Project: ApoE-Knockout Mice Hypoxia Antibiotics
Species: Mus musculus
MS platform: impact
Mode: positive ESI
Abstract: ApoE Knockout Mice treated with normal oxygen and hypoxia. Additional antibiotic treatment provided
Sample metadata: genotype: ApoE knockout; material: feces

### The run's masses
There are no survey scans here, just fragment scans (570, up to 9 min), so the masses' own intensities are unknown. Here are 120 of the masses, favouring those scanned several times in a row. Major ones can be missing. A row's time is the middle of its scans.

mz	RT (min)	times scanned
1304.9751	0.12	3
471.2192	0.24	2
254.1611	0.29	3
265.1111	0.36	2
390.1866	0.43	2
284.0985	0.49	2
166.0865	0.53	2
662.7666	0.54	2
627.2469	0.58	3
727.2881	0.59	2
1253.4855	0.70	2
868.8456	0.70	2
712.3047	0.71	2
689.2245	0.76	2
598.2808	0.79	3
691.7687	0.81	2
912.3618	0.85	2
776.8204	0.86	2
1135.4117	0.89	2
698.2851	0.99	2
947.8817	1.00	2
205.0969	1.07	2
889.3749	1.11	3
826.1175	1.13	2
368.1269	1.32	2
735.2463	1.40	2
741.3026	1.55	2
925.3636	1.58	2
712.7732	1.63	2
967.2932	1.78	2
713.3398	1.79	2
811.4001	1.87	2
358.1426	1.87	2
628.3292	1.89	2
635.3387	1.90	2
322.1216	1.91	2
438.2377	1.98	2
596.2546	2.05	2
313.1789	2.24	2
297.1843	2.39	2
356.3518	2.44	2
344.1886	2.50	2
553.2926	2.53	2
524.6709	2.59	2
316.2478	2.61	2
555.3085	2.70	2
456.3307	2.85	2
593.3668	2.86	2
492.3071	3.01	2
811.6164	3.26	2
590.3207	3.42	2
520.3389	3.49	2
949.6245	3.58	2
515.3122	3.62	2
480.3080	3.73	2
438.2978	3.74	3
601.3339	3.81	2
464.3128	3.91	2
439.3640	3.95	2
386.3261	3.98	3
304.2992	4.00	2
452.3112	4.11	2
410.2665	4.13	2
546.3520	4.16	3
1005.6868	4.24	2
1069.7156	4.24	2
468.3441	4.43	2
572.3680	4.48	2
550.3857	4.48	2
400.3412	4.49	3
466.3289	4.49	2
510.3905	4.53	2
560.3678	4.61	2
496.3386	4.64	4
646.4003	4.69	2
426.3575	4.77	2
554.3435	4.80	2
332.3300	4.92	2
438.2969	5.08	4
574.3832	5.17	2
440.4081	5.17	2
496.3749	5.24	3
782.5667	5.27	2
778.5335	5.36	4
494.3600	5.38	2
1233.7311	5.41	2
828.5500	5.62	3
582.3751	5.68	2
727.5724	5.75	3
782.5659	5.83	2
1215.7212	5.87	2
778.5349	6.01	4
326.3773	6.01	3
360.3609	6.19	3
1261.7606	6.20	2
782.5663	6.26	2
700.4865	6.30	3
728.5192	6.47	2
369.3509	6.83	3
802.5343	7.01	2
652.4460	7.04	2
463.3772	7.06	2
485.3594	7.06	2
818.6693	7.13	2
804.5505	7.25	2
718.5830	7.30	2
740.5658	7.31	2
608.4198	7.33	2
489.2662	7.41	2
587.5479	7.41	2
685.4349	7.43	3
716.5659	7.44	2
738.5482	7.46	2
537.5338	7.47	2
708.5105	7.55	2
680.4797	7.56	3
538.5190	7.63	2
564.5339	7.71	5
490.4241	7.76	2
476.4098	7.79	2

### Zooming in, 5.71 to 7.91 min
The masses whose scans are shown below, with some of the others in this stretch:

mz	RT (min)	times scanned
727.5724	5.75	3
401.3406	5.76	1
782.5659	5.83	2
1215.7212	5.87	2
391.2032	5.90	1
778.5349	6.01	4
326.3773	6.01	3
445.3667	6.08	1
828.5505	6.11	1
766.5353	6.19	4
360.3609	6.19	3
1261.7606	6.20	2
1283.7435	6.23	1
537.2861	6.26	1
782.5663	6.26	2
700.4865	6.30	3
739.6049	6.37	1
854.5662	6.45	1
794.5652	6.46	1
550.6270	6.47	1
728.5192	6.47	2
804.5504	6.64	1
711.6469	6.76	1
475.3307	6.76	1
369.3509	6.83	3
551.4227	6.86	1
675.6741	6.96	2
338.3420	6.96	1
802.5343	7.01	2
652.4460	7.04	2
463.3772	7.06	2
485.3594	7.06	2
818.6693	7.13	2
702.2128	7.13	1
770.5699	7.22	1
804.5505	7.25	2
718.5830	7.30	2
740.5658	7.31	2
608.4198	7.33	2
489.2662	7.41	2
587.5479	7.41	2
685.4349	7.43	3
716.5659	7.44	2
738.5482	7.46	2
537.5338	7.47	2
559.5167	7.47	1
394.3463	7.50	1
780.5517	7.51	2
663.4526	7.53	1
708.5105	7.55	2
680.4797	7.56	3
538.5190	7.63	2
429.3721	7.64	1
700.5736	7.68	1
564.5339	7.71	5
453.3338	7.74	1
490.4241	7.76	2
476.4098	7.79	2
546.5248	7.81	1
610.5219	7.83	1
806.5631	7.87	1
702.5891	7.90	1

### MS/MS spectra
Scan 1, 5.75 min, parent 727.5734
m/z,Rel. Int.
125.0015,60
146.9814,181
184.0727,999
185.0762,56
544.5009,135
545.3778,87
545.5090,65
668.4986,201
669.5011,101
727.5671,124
The ion is C39H81N2NaO6P+.
Peaks: 146.9814 C2H5NaO4P+ | 668.4986 C36H72NNaO6P+ (loss of C3H9N) | 727.5671 C39H81N2NaO6P+ (precursor)

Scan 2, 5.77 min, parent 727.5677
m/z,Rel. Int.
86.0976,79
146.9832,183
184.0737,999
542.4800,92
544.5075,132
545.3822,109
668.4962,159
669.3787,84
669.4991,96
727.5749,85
Tentative composition C39H81N2NaO6P+. This scan alone may not settle the call.
Peaks: 146.9832 C4H4O4P+ | 668.4962 C36H72NNaO6P+ (loss of C3H9N) | 727.5749 C39H81N2NaO6P+ (precursor)

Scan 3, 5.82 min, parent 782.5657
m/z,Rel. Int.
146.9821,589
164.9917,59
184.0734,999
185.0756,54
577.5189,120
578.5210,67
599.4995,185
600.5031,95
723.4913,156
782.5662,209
The ion is C42H82NNaO8P+. Likely class: Glycerophospholipids.
Peaks: 146.9821 C2H5NaO4P+ | 164.9917 C2H7NaO5P+ | 577.5189 C37H69O4+ | 723.4913 C39H73NaO8P+ (loss of C3H9N) | 782.5662 C42H82NNaO8P+ (precursor)

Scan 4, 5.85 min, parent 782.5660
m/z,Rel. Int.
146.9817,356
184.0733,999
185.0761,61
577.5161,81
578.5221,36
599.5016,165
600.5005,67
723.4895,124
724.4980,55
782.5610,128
The ion is C42H82NNaO8P+. Likely class: Glycerophospholipids.
Peaks: 146.9817 C2H5NaO4P+ | 723.4895 C39H73NaO8P+ (loss of C3H9N) | 782.5610 C42H82NNaO8P+ (precursor)

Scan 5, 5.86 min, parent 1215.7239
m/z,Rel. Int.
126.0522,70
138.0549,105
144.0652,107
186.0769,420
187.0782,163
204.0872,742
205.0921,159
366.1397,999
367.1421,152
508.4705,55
By mass alone: 144.0652 C6H10NO3+, 138.0549 C7H8NO2+.

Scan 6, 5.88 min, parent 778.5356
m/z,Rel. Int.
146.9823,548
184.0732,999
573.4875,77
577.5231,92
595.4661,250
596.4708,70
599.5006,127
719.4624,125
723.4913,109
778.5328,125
Lipid PC 36:6 (C44H76NO8P, [M+H]+); chains and positions are not fixed.
Peaks: 184.0732 C5H15NO4P+ | 573.4875 C37H65O4+ | 595.4661 C32H68O7P+ | 599.5006 C39H67O4+ | 719.4624 C41H68O8P+ (loss of C3H9N) | 723.4913 C41H72O8P+ (loss of C3H5N) | 778.5328 C44H77NO8P+ (precursor)

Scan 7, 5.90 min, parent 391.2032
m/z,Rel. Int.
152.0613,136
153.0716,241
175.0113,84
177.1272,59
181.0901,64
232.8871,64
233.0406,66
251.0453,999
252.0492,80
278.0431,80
Ion C22H32O4P+, likely [M+H]+ of C22H31O4P; structure open. Likely class: Organic phosphoric acids and derivatives. This scan alone may not settle the call.
Peaks: 152.0613 C12H8+• | 177.1272 C12H17O+ | 251.0453 C12H12O4P+

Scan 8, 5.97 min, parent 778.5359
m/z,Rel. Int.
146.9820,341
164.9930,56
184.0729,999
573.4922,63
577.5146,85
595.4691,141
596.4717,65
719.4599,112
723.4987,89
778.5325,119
Lipid PC 36:6 (C44H76NO8P, [M+H]+); chains and positions are not fixed.
Peaks: 184.0729 C5H15NO4P+ | 719.4599 C41H68O8P+ (loss of C3H9N) | 778.5325 C44H77NO8P+ (precursor)

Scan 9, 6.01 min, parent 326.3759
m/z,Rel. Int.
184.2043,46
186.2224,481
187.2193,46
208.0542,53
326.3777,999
Tentative composition C22H48N+. This scan alone may not settle the call.

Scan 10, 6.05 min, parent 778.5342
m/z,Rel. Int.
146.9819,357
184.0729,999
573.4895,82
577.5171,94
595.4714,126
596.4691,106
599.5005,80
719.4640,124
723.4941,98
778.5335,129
Lipid PC 36:6 (C44H76NO8P, [M+H]+); chains and positions are not fixed.
Peaks: 184.0729 C5H15NO4P+ | 577.5171 C37H69O4+ | 595.4714 C39H63O4+ | 599.5005 C39H67O4+ | 719.4640 C41H68O8P+ (loss of C3H9N) | 723.4941 C41H72O8P+ (loss of C3H5N) | 778.5335 C44H77NO8P+ (precursor)

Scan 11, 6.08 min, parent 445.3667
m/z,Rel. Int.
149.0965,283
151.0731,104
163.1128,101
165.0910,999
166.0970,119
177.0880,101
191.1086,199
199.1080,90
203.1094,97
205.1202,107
Ion C29H49O3+, likely [M+H]+ of C29H48O3; structure open. Likely class: Prenol lipids.
Peaks: 149.0965 C10H13O+ | 165.0910 C10H13O2+

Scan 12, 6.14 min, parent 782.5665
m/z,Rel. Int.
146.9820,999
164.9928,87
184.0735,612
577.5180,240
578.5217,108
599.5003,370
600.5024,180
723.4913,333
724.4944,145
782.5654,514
Ion C42H82NNaO8P+, likely [M+Na]+ of C42H82NO8P; structure open. Likely class: Glycerophospholipids.
Peaks: 146.9820 C2H5NaO4P+ | 164.9928 C2H7NaO5P+ | 723.4913 C39H73NaO8P+ (loss of C3H9N) | 782.5654 C42H82NNaO8P+ (precursor)

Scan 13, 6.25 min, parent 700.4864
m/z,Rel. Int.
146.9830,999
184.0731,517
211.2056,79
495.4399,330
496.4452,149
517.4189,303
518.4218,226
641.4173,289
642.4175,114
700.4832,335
Likely the lipid PC 28:0 (C36H72NO8P, [M+Na]+).
Peaks: 146.9830 C4H4O4P+ | 211.2056 C14H27O+ | 495.4399 C31H59O4+ | 700.4832 C36H72NNaO8P+ (precursor)

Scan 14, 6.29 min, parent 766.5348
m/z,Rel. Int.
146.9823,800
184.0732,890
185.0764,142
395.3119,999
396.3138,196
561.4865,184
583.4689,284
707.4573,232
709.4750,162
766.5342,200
Ion C41H78NNaO8P+, likely [M+Na]+ of C41H78NO8P; structure open. Likely class: Glycerophospholipids.
Peaks: 146.9823 C2H5NaO4P+ | 395.3119 C22H44NaO4+ | 709.4750 C38H71NaO8P+ (loss of C3H7N) | 766.5342 C41H78NNaO8P+ (precursor)

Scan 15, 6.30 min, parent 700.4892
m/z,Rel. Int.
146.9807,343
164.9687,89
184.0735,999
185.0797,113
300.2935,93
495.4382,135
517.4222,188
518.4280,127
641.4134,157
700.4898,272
The ion is C36H72NNaO8P+. Likely class: Glycerophospholipids.
Peaks: 146.9807 C2H5NaO4P+ | 641.4134 C33H63NaO8P+ (loss of C3H9N) | 700.4898 C36H72NNaO8P+ (precursor)

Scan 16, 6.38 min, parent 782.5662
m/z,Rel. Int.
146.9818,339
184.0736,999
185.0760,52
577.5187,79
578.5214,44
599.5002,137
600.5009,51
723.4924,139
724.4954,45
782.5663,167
The ion is C42H82NNaO8P+. Likely class: Glycerophospholipids.
Peaks: 146.9818 C2H5NaO4P+ | 577.5187 C37H69O4+ | 723.4924 C39H73NaO8P+ (loss of C3H9N) | 782.5663 C42H82NNaO8P+ (precursor)

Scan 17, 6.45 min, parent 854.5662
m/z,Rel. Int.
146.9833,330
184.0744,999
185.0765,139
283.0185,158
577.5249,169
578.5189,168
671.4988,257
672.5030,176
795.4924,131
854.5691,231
Tentative composition C50H81NO8P+. Likely class: Glycerophospholipids.
Peaks: 146.9833 C4H4O4P+ | 795.4924 C47H72O8P+ (loss of C3H9N) | 854.5691 C50H81NO8P+ (precursor)

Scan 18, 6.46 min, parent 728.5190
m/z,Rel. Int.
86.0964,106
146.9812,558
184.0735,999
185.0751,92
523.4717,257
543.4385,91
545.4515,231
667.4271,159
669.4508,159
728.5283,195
Tentative composition C38H76NNaO8P+. Likely class: Glycerophospholipids.
Peaks: 86.0964 C5H12N+ | 146.9812 C2H5NaO4P+ | 523.4717 C33H63O4+ | 545.4515 C33H62NaO4+

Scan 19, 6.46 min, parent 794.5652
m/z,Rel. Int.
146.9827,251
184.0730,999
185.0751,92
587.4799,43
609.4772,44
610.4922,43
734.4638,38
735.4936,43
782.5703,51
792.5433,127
Ion C45H81NO8P+, likely [M+H]+ of C45H80NO8P; structure open. Likely class: Glycerophospholipids.
Peaks: 184.0730 C5H15NO4P+ | 587.4799 C34H68O5P+ | 735.4936 C42H72O8P+ (loss of C3H9N)

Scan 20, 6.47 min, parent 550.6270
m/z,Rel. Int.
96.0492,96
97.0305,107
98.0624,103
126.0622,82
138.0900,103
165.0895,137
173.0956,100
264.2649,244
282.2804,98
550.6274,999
Tentative composition C38H80N+.

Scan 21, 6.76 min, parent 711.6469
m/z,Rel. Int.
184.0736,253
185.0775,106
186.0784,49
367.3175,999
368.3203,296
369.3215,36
Tentative composition C42H88NaO6+.
Peaks: 367.3175 C21H44NaO3+

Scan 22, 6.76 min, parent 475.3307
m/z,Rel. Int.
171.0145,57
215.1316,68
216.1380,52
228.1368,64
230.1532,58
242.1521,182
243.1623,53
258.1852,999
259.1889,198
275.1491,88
Tentative composition C31H43N2O2+. This scan alone may not settle the call.
Peaks: 216.1380 C14H18NO+ | 228.1368 C15H18NO+ | 230.1532 C15H20NO+ | 258.1852 C17H24NO+

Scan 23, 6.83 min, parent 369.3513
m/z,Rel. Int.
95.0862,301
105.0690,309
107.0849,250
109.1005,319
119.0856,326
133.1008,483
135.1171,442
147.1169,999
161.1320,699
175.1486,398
The ion is C27H45+. Likely class: Steroids and steroid derivatives.
Peaks: 95.0862 C7H11+ | 105.0690 C8H9+ | 107.0849 C8H11+ | 109.1005 C8H13+ | 119.0856 C9H11+ | 133.1008 C10H13+ | 135.1171 C10H15+ | 147.1169 C11H15+ | 161.1320 C12H17+ | 175.1486 C13H19+

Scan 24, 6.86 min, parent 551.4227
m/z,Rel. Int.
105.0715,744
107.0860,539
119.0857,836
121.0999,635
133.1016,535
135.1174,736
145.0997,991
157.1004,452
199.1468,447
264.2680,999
Tentative composition C40H55O+.

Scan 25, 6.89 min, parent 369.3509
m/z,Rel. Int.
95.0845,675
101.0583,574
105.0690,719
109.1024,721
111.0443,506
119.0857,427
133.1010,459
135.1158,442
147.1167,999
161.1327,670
The ion is C27H45+. Likely class: Steroids and steroid derivatives.
Peaks: 95.0845 C7H11+ | 105.0690 C8H9+ | 119.0857 C9H11+ | 133.1010 C10H13+ | 135.1158 C10H15+ | 147.1167 C11H15+ | 161.1327 C12H17+

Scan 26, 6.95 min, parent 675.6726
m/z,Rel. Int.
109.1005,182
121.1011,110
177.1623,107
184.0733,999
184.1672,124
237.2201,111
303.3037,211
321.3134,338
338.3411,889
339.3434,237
Possibly a dimer of the ion at 338.3411. By mass alone: 121.1011 C9H13+, 109.1005 C8H13+.

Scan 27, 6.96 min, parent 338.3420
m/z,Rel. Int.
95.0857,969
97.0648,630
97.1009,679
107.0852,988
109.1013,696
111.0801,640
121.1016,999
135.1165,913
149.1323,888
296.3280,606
[M+H]+ of C22H43NO. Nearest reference: FA 22:1 amide; the fit is partial. Class: fatty acid amide.
Peaks: 95.0857 C7H11+ | 97.1009 C7H13+ | 107.0852 C8H11+ | 109.1013 C8H13+ | 121.1016 C9H13+ | 135.1165 C10H15+ | 149.1323 C11H17+

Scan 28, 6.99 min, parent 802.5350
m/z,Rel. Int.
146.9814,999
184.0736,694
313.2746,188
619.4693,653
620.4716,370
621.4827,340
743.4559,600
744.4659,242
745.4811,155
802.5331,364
Lipid PC 36:5 (C44H78NO8P, [M+Na]+); chains and positions are not fixed.
Peaks: 146.9814 C2H5NaO4P+ | 313.2746 C19H37O3+ | 744.4659 C41H70NaO8P+• | 802.5331 C44H78NNaO8P+ (precursor)

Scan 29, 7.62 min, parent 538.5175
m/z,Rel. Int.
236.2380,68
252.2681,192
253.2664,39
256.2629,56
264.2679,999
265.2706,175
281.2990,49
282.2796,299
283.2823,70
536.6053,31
Fragments are those of a ceramide. Mass fits Cer 18:1;O2/16:0, C34H67NO3, as [M+H]+.
Peaks: 252.2681 C17H34N+ | 256.2629 C16H34NO+ | 264.2679 C18H34N+ | 282.2796 C18H36NO+

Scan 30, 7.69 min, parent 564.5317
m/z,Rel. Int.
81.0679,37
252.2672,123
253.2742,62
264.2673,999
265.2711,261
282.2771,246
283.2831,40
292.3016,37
Fragments are those of a ceramide. Mass fits Cer 18:1;O2/18:1, C36H69NO3, as [M+H]+. Double-bond positions are not determined.
Peaks: 252.2672 C17H34N+ | 264.2673 C18H34N+

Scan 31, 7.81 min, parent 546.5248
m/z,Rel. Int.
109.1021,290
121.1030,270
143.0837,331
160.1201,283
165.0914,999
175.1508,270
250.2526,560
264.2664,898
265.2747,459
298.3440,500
[M+H-H2O]+ of Cer 36:2;O2, C36H69NO3 (rule-based lipid annotation).
Peaks: 165.0914 C10H13O2+ | 250.2526 C17H32N+

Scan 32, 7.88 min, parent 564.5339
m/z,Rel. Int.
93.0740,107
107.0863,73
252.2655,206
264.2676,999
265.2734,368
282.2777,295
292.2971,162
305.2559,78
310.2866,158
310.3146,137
The fragments point to ceramide: Cer 18:1;O2/18:1, C36H69NO3, [M+H]+. Double-bond positions are not determined.
Peaks: 107.0863 C8H11+ | 264.2676 C18H34N+ | 282.2777 C18H36NO+

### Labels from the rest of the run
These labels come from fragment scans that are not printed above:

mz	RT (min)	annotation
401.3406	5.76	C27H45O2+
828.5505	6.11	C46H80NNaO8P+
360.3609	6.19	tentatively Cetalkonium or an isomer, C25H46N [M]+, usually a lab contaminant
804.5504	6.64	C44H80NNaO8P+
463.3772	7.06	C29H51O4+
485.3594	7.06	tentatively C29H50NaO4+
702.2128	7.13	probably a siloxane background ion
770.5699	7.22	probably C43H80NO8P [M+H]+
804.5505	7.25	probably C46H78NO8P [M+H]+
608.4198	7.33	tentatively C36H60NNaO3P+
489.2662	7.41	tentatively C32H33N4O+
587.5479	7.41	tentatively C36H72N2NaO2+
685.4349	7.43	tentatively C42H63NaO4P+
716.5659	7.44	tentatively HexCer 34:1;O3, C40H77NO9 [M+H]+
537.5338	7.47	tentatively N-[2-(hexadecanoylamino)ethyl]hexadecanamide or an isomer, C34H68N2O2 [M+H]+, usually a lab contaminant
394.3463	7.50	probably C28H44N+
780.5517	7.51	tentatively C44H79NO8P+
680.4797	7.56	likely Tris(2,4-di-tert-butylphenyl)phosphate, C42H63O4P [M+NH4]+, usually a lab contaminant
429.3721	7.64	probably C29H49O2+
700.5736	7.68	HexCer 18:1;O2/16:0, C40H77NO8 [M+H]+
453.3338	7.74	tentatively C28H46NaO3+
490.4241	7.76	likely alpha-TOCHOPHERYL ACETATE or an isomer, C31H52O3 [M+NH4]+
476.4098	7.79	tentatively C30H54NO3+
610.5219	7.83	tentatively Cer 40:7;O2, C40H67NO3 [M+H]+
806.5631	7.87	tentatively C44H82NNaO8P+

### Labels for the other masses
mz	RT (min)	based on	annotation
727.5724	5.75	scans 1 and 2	C39H81N2NaO6P+
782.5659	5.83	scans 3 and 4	C42H82NNaO8P+
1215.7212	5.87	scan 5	unlabelled
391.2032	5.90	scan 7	probably C22H31O4P [M+H]+
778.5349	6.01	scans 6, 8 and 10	PC 36:6, C44H76NO8P [M+H]+
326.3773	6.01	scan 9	tentatively C22H48N+
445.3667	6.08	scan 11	probably C29H48O3 [M+H]+
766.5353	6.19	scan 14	probably C41H78NO8P [M+Na]+
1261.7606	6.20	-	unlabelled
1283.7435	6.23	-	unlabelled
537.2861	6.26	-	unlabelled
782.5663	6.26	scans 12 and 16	probably C42H82NO8P [M+Na]+
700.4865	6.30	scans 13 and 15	likely PC 28:0, C36H72NO8P [M+Na]+
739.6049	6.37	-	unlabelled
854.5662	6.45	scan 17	tentatively C50H81NO8P+
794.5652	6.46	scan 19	probably C45H80NO8P [M+H]+
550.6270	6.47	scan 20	tentatively C38H80N+
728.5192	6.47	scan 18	tentatively C38H76NNaO8P+
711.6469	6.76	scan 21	tentatively C42H88NaO6+
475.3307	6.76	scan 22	tentatively C31H43N2O2+
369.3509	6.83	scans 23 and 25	C27H45+
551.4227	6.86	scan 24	tentatively C40H55O+
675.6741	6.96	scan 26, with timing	probably [2M+H]+ of the molecule that gives 338.3420 (tentatively FA 22:1 amide or an isomer), usually a lab contaminant
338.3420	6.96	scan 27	tentatively FA 22:1 amide or an isomer, C22H43NO [M+H]+, usually a lab contaminant
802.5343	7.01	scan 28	PC 36:5, C44H78NO8P [M+Na]+
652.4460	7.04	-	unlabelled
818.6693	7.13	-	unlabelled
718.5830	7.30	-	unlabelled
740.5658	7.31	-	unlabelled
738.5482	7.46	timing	probably [M+Na]+ of the molecule that gives 716.5659 (tentatively HexCer 34:1;O3)
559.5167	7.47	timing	probably [M+Na]+ of the molecule that gives 537.5338 (tentatively N-[2-(hexadecanoylamino)ethyl]hexadecanamide or an isomer), usually a lab contaminant
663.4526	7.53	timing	probably [M+H]+ of the molecule that gives 680.4797 (likely Tris(2,4-di-tert-butylphenyl)phosphate), usually a lab contaminant
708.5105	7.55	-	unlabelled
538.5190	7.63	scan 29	Cer 18:1;O2/16:0, C34H67NO3 [M+H]+
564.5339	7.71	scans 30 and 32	Cer 18:1;O2/18:1, C36H69NO3 [M+H]+
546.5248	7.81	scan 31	Cer 36:2;O2, C36H69NO3 [M+H-H2O]+
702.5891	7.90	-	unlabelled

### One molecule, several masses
- At 6.96 min, 2 masses probably come from one molecule, tentatively FA 22:1 amide or an isomer (C22H43NO), usually a lab contaminant: 338.3420 [M+H]+ and 675.6741 [2M+H]+.
- At 7.44 min, 2 masses probably come from one molecule, tentatively HexCer 34:1;O3 (C40H77NO9): 716.5659 [M+H]+ and 738.5482 [M+Na]+.
- At 7.47 min, 2 masses probably come from one molecule, tentatively N-[2-(hexadecanoylamino)ethyl]hexadecanamide or an isomer (C34H68N2O2), usually a lab contaminant: 537.5338 [M+H]+ and 559.5167 [M+Na]+.
- At 7.56 min, 2 masses probably come from one molecule, likely Tris(2,4-di-tert-butylphenyl)phosphate (C42H63O4P), usually a lab contaminant: 680.4797 [M+NH4]+ and 663.4526 [M+H]+.